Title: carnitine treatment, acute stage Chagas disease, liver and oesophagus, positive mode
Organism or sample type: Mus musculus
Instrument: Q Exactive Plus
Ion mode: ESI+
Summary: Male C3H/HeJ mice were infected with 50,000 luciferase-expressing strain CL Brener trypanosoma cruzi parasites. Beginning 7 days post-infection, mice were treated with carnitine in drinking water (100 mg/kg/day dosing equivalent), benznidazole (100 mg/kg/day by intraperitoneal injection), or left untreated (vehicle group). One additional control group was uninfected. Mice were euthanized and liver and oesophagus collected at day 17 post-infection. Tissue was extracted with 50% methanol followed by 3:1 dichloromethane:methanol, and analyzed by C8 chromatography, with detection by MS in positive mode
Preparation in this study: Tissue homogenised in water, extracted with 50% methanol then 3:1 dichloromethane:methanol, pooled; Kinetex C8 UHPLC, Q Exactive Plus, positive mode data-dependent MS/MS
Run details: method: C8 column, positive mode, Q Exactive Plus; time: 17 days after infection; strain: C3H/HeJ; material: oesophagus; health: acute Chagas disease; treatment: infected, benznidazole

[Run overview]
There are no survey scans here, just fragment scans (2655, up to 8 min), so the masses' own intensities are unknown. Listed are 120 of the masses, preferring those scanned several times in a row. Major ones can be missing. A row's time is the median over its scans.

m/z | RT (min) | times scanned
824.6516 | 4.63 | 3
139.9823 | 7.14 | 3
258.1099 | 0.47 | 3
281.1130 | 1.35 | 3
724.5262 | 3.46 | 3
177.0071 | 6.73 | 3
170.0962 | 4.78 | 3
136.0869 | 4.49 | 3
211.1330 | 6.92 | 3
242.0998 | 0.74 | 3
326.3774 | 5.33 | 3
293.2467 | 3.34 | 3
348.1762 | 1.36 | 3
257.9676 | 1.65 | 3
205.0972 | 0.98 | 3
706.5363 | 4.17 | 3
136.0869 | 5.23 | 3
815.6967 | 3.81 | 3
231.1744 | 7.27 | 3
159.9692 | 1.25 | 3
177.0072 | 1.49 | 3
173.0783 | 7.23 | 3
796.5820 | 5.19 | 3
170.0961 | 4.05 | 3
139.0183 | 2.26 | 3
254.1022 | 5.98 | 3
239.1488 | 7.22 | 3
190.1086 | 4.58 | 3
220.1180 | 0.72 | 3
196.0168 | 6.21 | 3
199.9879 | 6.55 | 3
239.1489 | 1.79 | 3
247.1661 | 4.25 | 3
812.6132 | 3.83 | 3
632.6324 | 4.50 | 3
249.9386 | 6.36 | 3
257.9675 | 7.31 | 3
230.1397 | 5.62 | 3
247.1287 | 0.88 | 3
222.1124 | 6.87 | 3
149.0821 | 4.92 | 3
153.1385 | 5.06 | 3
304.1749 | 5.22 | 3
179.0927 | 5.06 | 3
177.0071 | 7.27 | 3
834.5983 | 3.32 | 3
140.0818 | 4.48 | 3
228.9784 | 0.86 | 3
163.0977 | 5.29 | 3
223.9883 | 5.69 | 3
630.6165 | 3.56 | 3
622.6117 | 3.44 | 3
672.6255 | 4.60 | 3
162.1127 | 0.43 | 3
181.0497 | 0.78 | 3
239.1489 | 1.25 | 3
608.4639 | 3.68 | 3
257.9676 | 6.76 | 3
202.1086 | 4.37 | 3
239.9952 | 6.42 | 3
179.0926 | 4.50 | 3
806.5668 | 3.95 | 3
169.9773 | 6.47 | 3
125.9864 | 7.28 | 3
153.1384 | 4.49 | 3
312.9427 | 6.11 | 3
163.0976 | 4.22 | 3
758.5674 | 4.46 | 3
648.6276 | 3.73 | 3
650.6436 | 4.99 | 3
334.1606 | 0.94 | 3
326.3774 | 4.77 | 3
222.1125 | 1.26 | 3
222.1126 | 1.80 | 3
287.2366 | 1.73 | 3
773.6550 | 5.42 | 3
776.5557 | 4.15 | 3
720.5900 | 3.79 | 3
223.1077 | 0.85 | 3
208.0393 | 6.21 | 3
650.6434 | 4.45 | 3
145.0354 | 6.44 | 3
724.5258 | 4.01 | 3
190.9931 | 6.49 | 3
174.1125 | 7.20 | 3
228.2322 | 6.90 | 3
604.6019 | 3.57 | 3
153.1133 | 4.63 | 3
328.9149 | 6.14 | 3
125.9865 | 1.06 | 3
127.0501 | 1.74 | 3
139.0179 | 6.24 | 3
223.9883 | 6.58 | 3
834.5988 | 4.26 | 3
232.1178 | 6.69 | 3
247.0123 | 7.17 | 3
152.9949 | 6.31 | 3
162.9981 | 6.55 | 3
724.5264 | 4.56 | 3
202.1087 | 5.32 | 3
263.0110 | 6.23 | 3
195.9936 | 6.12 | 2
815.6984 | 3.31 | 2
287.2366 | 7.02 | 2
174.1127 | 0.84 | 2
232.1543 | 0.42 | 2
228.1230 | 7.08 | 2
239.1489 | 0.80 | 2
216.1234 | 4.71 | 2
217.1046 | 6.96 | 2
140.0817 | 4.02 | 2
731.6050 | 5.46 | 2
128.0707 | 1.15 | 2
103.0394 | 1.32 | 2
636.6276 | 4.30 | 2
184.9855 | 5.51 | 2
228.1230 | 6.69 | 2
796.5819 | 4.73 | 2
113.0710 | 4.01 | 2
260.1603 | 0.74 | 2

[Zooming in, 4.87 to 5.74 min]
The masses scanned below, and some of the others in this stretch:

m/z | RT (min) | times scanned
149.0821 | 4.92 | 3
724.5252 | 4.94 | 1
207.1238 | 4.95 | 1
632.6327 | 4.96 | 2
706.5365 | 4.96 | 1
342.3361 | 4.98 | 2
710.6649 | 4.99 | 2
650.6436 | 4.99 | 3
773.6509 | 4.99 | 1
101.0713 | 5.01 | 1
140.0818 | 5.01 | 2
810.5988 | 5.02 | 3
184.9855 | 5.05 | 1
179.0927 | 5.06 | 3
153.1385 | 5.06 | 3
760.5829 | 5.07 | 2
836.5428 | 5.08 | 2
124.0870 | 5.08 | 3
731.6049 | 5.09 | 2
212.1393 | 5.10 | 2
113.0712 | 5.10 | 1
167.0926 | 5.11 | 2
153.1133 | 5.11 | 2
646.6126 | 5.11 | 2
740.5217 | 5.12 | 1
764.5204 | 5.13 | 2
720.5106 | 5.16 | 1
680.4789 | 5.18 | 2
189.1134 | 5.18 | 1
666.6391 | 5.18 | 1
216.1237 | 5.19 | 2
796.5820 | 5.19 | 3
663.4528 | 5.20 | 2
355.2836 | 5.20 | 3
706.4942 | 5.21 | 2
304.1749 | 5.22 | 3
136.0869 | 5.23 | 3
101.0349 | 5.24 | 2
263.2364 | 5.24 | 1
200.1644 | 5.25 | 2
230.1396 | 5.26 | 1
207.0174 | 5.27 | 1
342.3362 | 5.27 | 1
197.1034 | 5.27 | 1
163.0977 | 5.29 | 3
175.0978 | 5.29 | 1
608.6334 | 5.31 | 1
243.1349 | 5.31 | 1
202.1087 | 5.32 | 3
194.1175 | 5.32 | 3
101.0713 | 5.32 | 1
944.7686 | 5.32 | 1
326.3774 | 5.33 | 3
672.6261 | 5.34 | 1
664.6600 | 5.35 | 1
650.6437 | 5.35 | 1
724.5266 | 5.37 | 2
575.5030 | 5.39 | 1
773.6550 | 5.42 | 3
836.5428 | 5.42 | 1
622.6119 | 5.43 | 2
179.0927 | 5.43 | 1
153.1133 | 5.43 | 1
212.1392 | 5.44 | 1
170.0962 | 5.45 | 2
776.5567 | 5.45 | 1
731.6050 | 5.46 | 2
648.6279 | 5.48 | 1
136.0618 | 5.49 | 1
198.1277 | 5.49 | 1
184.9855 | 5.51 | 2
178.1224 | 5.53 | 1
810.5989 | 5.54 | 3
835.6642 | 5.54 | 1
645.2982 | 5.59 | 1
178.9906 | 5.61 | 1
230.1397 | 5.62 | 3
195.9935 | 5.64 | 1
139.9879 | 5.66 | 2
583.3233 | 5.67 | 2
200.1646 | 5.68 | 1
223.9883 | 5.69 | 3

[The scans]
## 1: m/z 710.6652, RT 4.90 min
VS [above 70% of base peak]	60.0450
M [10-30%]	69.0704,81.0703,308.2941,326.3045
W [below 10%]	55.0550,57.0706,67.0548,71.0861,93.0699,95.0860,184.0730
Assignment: Composition C44H88NO5+; not identified further. Likely class: Sphingolipids.
Peaks:
- 326.3045: C20H40NO2+
- 308.2941: C20H38NO+
- 95.0860: C7H11+
- 93.0699: C7H9+
- 81.0703: C6H9+
- 71.0861: C5H11+
- 69.0704: C5H9+
- 67.0548: C5H7+
- 60.0450: C2H6NO+
- 57.0706: C4H9+
- 55.0550: C4H7+

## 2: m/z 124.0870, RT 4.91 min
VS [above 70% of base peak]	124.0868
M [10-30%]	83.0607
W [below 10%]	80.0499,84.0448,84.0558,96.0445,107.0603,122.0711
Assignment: Composition C6H10N3+; not identified further. Likely class: Diazines.
Peaks:
- 124.0868: C6H10N3+ (precursor)
- 107.0603: C6H7N2+ (loss of NH3)
- 84.0558: C3H6N3+ (loss of C3H4)
- 83.0607: C4H7N2+ (loss of C2H3N)
- 80.0499: C5H6N+ (loss of CH4N2)

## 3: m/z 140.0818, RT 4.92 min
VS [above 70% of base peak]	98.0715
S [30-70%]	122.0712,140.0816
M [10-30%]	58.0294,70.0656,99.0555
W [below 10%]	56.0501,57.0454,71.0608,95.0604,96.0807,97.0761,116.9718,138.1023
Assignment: Composition C6H10N3O+; not identified further.
Peaks:
- 140.0816: C6H10N3O+ (precursor)
- 122.0712: C6H8N3+ (loss of H2O)
- 99.0555: C4H7N2O+ (loss of C2H3N)
- 98.0715: C4H8N3+ (loss of C2H2O)
- 97.0761: C5H9N2+ (loss of HNCO)
- 95.0604: C5H7N2+ (loss of CH3NO)
- 71.0608: C3H7N2+ (loss of C3H3NO)
- 70.0656: C4H8N+ (loss of C2H2N2O)
- 58.0294: C2H4NO+ (loss of C4H6N2)
- 57.0454: C2H5N2+ (loss of C4H5NO)
- 56.0501: C3H6N+ (loss of C3H4N2O)

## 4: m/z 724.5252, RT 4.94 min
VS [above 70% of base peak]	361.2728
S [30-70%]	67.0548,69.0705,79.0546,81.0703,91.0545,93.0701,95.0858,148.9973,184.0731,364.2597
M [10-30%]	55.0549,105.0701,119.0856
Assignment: Composition C41H75NO7P+; not identified further. Likely class: Glycerophospholipids.
Peaks:
- 364.2597: C22H36O4+•
- 361.2728: C23H37O3+
- 184.0731: C5H15NO4P+
- 119.0856: C9H11+
- 105.0701: C8H9+
- 95.0858: C7H11+
- 93.0701: C7H9+
- 91.0545: C7H7+
- 81.0703: C6H9+
- 79.0546: C6H7+
- 69.0705: C5H9+
- 67.0548: C5H7+
- 55.0549: C4H7+

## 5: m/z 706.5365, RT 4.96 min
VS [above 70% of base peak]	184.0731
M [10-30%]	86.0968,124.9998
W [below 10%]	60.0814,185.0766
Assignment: Fragments are those of a phosphatidylcholine. Mass fits PC 30:0, C38H76NO8P, as [M+H]+.
Peaks:
- 184.0731: C5H15NO4P+
- 124.9998: C2H6O4P+
- 86.0968: C5H12N+
- 60.0814: C3H10N+

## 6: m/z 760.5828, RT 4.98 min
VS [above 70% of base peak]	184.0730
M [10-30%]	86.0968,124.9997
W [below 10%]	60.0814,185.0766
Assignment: phosphatidylcholine; PC 34:1; C42H82NO8P; [M+H]+.
Peaks:
- 184.0730: C5H15NO4P+
- 124.9997: C2H6O4P+
- 86.0968: C5H12N+
- 60.0814: C3H10N+

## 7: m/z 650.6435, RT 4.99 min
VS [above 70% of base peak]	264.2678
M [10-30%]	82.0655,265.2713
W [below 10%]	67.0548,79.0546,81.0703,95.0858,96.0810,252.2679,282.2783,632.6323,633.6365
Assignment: Fragments are those of a ceramide. Mass fits Cer 18:1;O2/24:0, C42H83NO3, as [M+H]+.
Peaks:
- 632.6323: C42H82NO2+ (loss of H2O)
- 282.2783: C18H36NO+
- 264.2678: C18H34N+
- 252.2679: C17H34N+
- 96.0810: C6H10N+
- 95.0858: C7H11+
- 82.0655: C5H8N+
- 81.0703: C6H9+
- 79.0546: C6H7+
- 67.0548: C5H7+

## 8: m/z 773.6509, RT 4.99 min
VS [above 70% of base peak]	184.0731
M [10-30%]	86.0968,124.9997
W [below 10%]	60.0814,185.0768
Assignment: SM 39:1;O2, C44H89N2O6P, [M+H]+; sphingomyelin by its class-specific fragments.
Peaks:
- 184.0731: C5H15NO4P+
- 124.9997: C2H6O4P+
- 86.0968: C5H12N+
- 60.0814: C3H10N+

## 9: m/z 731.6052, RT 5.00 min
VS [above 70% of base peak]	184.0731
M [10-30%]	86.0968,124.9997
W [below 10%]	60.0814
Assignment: Lipid: SM 36:1;O2 (C41H83N2O6P, [M+H]+).
Peaks:
- 184.0731: C5H15NO4P+
- 124.9997: C2H6O4P+
- 86.0968: C5H12N+
- 60.0814: C3H10N+

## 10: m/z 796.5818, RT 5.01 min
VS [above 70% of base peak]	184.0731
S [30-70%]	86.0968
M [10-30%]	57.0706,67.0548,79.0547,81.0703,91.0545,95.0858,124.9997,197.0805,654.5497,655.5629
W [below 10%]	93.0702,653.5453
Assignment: Composition C45H83NO8P+; not identified further. Likely class: Glycerophospholipids.
Peaks:
- 654.5497: C42H72NO4+
- 197.0805: C10H13O4+
- 184.0731: C5H15NO4P+
- 124.9997: C2H6O4P+
- 95.0858: C7H11+
- 93.0702: C7H9+
- 91.0545: C7H7+
- 86.0968: C5H12N+
- 81.0703: C6H9+
- 79.0547: C6H7+
- 67.0548: C5H7+
- 57.0706: C4H9+

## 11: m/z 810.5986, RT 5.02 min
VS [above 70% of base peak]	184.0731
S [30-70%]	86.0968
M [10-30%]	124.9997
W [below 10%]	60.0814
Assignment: phosphatidylcholine; PC 38:4; C46H84NO8P; [M+H]+.
Peaks:
- 184.0731: C5H15NO4P+
- 124.9997: C2H6O4P+
- 86.0968: C5H12N+
- 60.0814: C3H10N+

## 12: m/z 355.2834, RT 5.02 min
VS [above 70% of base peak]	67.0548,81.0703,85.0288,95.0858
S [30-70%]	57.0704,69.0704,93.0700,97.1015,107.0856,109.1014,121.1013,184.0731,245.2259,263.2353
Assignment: [M+H]+ of C21H38O4. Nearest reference: MG 18:2; the fit is partial. Class: monoacylglycerol.
Peaks:
- 245.2259: C18H29+
- 121.1013: C9H13+
- 109.1014: C8H13+
- 107.0856: C8H11+
- 97.1015: C7H13+
- 95.0858: C7H11+
- 93.0700: C7H9+
- 81.0703: C6H9+

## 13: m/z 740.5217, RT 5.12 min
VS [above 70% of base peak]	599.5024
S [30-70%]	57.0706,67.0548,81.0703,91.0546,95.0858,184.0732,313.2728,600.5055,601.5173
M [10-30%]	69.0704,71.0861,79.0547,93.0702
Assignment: Best ion formula, uncertain: C41H75NO8P+. Likely class: Glycerophospholipids.
Peaks:
- 601.5173: C39H69O4+
- 599.5024: C39H67O4+
- 313.2728: C19H37O3+
- 184.0732: C5H15NO4P+
- 95.0858: C7H11+
- 93.0702: C7H9+
- 91.0546: C7H7+
- 81.0703: C6H9+
- 79.0547: C6H7+
- 71.0861: C5H11+
- 69.0704: C5H9+
- 67.0548: C5H7+
- 57.0706: C4H9+

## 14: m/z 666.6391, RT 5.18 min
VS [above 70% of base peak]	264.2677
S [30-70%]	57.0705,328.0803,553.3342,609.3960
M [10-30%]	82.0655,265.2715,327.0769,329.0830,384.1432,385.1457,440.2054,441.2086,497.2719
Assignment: Ion C42H84NO4+, likely [M+H]+ of C42H83NO4; structure open. Some main peaks are unassigned, so the spectrum may be mixed.

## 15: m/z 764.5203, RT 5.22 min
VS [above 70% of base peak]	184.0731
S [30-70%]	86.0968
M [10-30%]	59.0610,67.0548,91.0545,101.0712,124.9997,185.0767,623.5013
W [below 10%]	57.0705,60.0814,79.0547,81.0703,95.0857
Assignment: Best ion formula, uncertain: C43H75NO8P+. Likely class: Glycerophospholipids.
Peaks:
- 184.0731: C5H15NO4P+
- 124.9997: C2H6O4P+
- 95.0857: C7H11+
- 91.0545: C7H7+
- 86.0968: C5H12N+
- 81.0703: C6H9+
- 79.0547: C6H7+
- 67.0548: C5H7+
- 60.0814: C3H10N+
- 57.0705: C4H9+

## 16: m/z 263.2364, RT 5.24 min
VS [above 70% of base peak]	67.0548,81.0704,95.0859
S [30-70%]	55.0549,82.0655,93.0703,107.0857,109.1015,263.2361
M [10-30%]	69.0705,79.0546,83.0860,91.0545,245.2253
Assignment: Composition C18H31O+; not identified further. Likely class: Fatty Acyls.
Peaks:
- 263.2361: C18H31O+ (precursor)
- 109.1015: C8H13+
- 107.0857: C8H11+
- 95.0859: C7H11+
- 93.0703: C7H9+
- 91.0545: C7H7+
- 83.0860: C6H11+
- 81.0704: C6H9+
- 79.0546: C6H7+
- 69.0705: C5H9+
- 67.0548: C5H7+
- 55.0549: C4H7+

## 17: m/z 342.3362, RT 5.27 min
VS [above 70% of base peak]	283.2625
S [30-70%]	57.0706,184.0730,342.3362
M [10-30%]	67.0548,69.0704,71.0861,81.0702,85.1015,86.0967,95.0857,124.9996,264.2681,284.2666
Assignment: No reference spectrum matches. Formula: undetermined. Neutral losses: C3H9N to 283.2625. Small ions: 95.0857 C7H11+, 86.0967 C5H12N+, 85.1015 C6H13+, 81.0702 C6H9+, 71.0861 C5H11+, 69.0704 C5H9+, 67.0548 C5H7+, 57.0706 C4H9+.

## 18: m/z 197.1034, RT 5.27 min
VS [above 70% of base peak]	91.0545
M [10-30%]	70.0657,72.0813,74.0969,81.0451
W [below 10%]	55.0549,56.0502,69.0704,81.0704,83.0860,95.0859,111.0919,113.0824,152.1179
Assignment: Composition C8H13N4O2+; not identified further. This ion alone may not settle the call.
Peaks:
- 113.0824: C4H9N4+ (loss of C4H4O2)
- 111.0919: C6H11N2+ (loss of C2H2N2O2)
- 83.0860: C6H11+
- 81.0704: C6H9+
- 81.0451: C4H5N2+
- 72.0813: C4H10N+
- 70.0657: C4H8N+
- 69.0704: C5H9+
- 56.0502: C3H6N+
- 55.0549: C4H7+

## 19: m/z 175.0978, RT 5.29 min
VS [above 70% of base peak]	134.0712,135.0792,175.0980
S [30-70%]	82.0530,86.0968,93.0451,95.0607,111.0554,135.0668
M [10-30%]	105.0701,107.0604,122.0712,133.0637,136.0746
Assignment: Composition C9H11N4+; not identified further.
Peaks:
- 175.0980: C9H11N4+ (precursor)
- 135.0792: C7H9N3+•
- 135.0668: C6H7N4+ (loss of C3H4)
- 134.0712: C7H8N3+ (loss of C2H3N)
- 133.0637: C7H7N3+•
- 122.0712: C6H8N3+ (loss of C3H3N)
- 107.0604: C6H7N2+ (loss of C3H4N2)
- 95.0607: C5H7N2+ (loss of C4H4N2)
- 93.0451: C5H5N2+ (loss of C4H6N2)

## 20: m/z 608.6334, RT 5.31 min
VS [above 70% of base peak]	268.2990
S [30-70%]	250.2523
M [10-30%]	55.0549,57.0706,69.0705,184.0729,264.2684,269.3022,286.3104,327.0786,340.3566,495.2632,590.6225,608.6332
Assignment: Ion C40H82NO2+, likely [M+H]+ of C40H81NO2; structure open.
Peaks:
- 608.6332: C40H82NO2+ (precursor)
- 590.6225: C40H80NO+ (loss of H2O)
- 340.3566: C22H46NO+
- 286.3104: C18H40NO+
- 268.2990: C18H38N+
- 264.2684: C18H34N+
- 250.2523: C17H32N+
- 69.0705: C5H9+
- 57.0706: C4H9+
- 55.0549: C4H7+

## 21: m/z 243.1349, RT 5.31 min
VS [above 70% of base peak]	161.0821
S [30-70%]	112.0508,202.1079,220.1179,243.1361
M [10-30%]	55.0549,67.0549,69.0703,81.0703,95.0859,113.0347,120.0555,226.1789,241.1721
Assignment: Best ion formula, uncertain: C12H15N6+. This ion alone may not settle the call.
Peaks:
- 243.1361: C12H15N6+ (precursor)
- 161.0821: C8H9N4+ (loss of C4H6N2)
- 120.0555: C6H6N3+
- 95.0859: C7H11+
- 81.0703: C6H9+
- 69.0703: C5H9+
- 67.0549: C5H7+
- 55.0549: C4H7+

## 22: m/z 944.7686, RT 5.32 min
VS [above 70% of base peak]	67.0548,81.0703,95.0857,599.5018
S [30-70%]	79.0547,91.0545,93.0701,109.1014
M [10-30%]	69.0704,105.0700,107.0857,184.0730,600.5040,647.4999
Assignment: triacylglycerol; TG 58:10; C61H98O6; [M+NH4]+. Only the total of carbons and double bonds is known.
Peaks:
- 599.5018: C39H67O4+
- 109.1014: C8H13+
- 107.0857: C8H11+
- 105.0700: C8H9+
- 95.0857: C7H11+
- 93.0701: C7H9+
- 91.0545: C7H7+
- 81.0703: C6H9+
- 79.0547: C6H7+
- 69.0704: C5H9+
- 67.0548: C5H7+

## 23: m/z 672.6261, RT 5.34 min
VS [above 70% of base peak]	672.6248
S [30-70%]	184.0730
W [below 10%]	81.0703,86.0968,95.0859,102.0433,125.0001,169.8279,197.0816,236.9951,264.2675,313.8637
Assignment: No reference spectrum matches. Tentative formulas, best first: C42H83NNaO3+, score 0.10. Small ions: 95.0859 C7H11+, 86.0968 C5H12N+, 81.0703 C6H9+.

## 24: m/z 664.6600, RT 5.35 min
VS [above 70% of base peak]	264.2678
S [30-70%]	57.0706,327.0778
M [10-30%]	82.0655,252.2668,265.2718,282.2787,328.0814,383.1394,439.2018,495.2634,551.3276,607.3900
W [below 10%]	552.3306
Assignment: Cer 18:1;O2/25:0, C43H85NO3, [M+H]+; ceramide by its class-specific fragments. Double-bond positions are not determined.
Peaks:
- 282.2787: C18H36NO+
- 264.2678: C18H34N+
- 82.0655: C5H8N+
- 57.0706: C4H9+

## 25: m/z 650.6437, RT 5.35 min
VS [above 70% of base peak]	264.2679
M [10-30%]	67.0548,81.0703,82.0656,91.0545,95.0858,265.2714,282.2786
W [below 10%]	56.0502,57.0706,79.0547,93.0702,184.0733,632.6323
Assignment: ceramide; Cer 18:1;O2/24:0; C42H83NO3; [M+H]+.
Peaks:
- 632.6323: C42H82NO2+ (loss of H2O)
- 282.2786: C18H36NO+
- 264.2679: C18H34N+
- 95.0858: C7H11+
- 93.0702: C7H9+
- 91.0545: C7H7+
- 82.0656: C5H8N+
- 81.0703: C6H9+
- 79.0547: C6H7+
- 67.0548: C5H7+
- 57.0706: C4H9+
- 56.0502: C3H6N+

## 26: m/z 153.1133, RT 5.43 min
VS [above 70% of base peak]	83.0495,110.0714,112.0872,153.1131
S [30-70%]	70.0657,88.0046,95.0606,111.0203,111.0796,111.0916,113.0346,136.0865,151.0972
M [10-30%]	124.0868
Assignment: Composition C7H13N4+; not identified further.
Peaks:
- 153.1131: C7H13N4+ (precursor)
- 136.0865: C7H10N3+ (loss of NH3)
- 124.0868: C6H10N3+ (loss of CH3N)
- 112.0872: C5H10N3+ (loss of C2H3N)
- 111.0916: C6H11N2+ (loss of CH2N2)
- 110.0714: C5H8N3+ (loss of C2H5N)
- 95.0606: C5H7N2+ (loss of C2H6N2)
- 70.0657: C4H8N+ (loss of C3H5N3)

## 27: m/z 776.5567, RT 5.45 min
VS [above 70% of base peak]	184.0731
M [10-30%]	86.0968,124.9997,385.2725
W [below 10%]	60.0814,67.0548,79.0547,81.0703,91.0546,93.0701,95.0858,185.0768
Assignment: Composition C45H79NO7P+; not identified further. Likely class: Glycerophospholipids.
Peaks:
- 184.0731: C5H15NO4P+
- 124.9997: C2H6O4P+
- 95.0858: C7H11+
- 93.0701: C7H9+
- 91.0546: C7H7+
- 86.0968: C5H12N+
- 81.0703: C6H9+
- 79.0547: C6H7+
- 67.0548: C5H7+
- 60.0814: C3H10N+

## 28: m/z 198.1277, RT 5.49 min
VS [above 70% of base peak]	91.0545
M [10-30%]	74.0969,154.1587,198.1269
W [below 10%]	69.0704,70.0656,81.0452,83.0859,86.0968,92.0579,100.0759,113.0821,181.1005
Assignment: Composition C14H16N+; not identified further. Likely class: Benzene and substituted derivatives.
Peaks:
- 198.1269: C14H16N+ (precursor)
- 181.1005: C14H13+ (loss of NH3)
- 91.0545: C7H7+
- 83.0859: C6H11+
- 70.0656: C4H8N+
- 69.0704: C5H9+

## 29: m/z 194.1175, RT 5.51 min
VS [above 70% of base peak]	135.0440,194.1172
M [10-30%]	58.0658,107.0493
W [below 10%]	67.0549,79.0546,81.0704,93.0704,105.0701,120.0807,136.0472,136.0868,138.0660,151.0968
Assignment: Composition C11H16NO2+; not identified further.
Structure candidates for C11H16NO2 [M]+, most likely first:
- (4-carboxyphenyl)methyl-trimethylazanium, C[N+](C)(C)Cc1ccc(C(=O)O)cc1, p=18%
- not listed, p=82%
Peaks:
- 194.1172: C11H16NO2+ (precursor)
- 135.0440: C8H7O2+ (loss of C3H9N)
- 120.0807: C8H10N+ (loss of C3H6O2)
- 107.0493: C7H7O+ (loss of C4H9NO)
- 105.0701: C8H9+ (loss of C3H7NO2)
- 93.0704: C7H9+
- 81.0704: C6H9+
- 79.0546: C6H7+
- 67.0549: C5H7+
- 58.0658: C3H8N+

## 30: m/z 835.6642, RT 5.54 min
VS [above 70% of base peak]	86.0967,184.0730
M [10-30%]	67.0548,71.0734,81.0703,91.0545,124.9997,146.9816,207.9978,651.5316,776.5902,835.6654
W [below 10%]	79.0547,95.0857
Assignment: Composition C47H93N2NaO6P+; not identified further. Likely class: Sphingolipids.
Peaks:
- 835.6654: C47H93N2NaO6P+ (precursor)
- 776.5902: C44H84NNaO6P+ (loss of C3H9N)
- 207.9978: C3H8NNaO6P+
- 146.9816: C2H5NaO4P+
- 95.0857: C7H11+
- 91.0545: C7H7+
- 86.0967: C5H12N+
- 81.0703: C6H9+
- 79.0547: C6H7+
- 67.0548: C5H7+

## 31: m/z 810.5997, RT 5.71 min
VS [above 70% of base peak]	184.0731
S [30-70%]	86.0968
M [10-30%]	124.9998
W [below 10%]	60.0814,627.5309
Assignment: Ion C46H85NO8P+, likely [M+H]+ of C46H84NO8P; structure open. Likely class: Glycerophospholipids.
Peaks:
- 184.0731: C5H15NO4P+
- 124.9998: C2H6O4P+
- 86.0968: C5H12N+
- 60.0814: C3H10N+

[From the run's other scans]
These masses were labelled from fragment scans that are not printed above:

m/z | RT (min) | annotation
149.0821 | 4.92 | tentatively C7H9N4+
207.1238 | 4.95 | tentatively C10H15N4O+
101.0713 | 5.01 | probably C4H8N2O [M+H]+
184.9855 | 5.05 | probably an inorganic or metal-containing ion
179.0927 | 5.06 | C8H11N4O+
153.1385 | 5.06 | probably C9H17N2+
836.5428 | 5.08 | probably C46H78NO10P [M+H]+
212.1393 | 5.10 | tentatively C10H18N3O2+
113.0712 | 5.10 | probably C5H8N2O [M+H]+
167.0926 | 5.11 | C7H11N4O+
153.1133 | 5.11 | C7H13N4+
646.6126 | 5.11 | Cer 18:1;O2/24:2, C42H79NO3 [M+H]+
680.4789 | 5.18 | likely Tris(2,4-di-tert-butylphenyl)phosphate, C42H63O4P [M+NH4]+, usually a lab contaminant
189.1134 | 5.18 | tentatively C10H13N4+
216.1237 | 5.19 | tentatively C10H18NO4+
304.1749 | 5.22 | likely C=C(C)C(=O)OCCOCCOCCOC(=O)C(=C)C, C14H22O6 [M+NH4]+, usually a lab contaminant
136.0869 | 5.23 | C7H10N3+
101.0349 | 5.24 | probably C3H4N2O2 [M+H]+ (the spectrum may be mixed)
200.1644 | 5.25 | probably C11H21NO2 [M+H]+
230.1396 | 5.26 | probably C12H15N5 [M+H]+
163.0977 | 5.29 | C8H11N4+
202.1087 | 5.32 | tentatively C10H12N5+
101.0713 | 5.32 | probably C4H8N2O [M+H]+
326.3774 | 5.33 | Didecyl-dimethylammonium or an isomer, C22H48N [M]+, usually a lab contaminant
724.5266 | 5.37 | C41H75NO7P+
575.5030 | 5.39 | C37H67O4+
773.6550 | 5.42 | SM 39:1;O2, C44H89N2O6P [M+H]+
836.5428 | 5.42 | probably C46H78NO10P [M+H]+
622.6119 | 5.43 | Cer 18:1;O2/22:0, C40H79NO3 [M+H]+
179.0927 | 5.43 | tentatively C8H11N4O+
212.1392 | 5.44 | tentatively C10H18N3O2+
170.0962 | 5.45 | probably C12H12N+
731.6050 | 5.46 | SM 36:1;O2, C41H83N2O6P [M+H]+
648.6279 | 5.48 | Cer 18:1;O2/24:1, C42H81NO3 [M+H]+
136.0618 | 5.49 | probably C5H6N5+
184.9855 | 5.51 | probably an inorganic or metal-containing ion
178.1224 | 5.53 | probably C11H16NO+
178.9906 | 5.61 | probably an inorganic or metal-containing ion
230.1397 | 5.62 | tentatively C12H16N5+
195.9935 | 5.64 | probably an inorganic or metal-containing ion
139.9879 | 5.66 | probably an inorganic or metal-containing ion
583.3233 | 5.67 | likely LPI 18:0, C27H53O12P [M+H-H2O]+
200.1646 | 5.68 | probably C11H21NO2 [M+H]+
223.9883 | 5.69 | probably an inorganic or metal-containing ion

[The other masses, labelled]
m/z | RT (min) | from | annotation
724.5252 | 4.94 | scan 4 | C41H75NO7P+
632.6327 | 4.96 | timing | probably [M+H-H2O]+ of the molecule that gives 650.6436 (Cer 18:1;O2/24:0)
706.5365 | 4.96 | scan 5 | PC 30:0, C38H76NO8P [M+H]+
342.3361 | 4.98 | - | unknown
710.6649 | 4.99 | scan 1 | C44H88NO5+
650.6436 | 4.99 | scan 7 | Cer 18:1;O2/24:0, C42H83NO3 [M+H]+
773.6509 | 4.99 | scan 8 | SM 39:1;O2, C44H89N2O6P [M+H]+
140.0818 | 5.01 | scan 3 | C6H10N3O+
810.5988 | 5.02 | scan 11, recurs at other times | PC 38:4, C46H84NO8P [M+H]+ (perhaps background, or a peak's tail)
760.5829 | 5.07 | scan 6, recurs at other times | PC 34:1, C42H82NO8P [M+H]+ (perhaps background, or a peak's tail)
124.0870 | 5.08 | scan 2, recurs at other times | C6H10N3+ (perhaps background, or a peak's tail)
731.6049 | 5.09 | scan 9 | SM 36:1;O2, C41H83N2O6P [M+H]+
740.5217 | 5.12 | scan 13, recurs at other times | tentatively C41H75NO8P+ (perhaps background, or a peak's tail)
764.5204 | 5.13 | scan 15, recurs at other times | tentatively C43H75NO8P+ (perhaps background, or a peak's tail)
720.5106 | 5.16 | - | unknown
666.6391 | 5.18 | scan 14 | probably C42H83NO4 [M+H]+ (the spectrum may be mixed)
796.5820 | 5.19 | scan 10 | C45H83NO8P+
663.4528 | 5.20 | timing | probably [M+H]+ of the molecule that gives 680.4789 (likely Tris(2,4-di-tert-butylphenyl)phosphate), usually a lab contaminant
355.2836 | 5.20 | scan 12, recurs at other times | tentatively MG 18:2 or an isomer, C21H38O4 [M+H]+ (perhaps background, or a peak's tail)
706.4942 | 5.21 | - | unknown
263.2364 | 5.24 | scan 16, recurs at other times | C18H31O+ (perhaps background, or a peak's tail)
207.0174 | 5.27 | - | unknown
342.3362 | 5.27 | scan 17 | unknown
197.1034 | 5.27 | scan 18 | probably C8H13N4O2+
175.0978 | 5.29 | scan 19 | C9H11N4+
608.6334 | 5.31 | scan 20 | probably C40H81NO2 [M+H]+
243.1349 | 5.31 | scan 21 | tentatively C12H15N6+
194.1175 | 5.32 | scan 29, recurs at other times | C11H16NO2+ (perhaps background, or a peak's tail)
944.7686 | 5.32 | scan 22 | TG 58:10, C61H98O6 [M+NH4]+
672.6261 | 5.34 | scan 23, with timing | probably [M+Na]+ of the molecule that gives 650.6437 (Cer 18:1;O2/24:0)
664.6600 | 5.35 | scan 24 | Cer 18:1;O2/25:0, C43H85NO3 [M+H]+
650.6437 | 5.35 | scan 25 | Cer 18:1;O2/24:0, C42H83NO3 [M+H]+
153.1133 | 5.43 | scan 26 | C7H13N4+
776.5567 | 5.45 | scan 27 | C45H79NO7P+
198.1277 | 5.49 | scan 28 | C14H16N+
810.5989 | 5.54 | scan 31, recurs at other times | probably C46H84NO8P [M+H]+ (perhaps background, or a peak's tail)
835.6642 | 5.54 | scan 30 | C47H93N2NaO6P+
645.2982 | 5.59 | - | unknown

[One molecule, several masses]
- At 4.99 min, 2 masses probably come from one molecule, Cer 18:1;O2/24:0 (C42H83NO3): 650.6436 [M+H]+ and 632.6327 [M+H-H2O]+.
- At 5.18 min, 2 masses probably come from one molecule, likely Tris(2,4-di-tert-butylphenyl)phosphate (C42H63O4P), usually a lab contaminant: 680.4789 [M+NH4]+ and 663.4528 [M+H]+.
- At 5.35 min, 2 masses probably come from one molecule, Cer 18:1;O2/24:0 (C42H83NO3): 650.6437 [M+H]+ and 672.6261 [M+Na]+.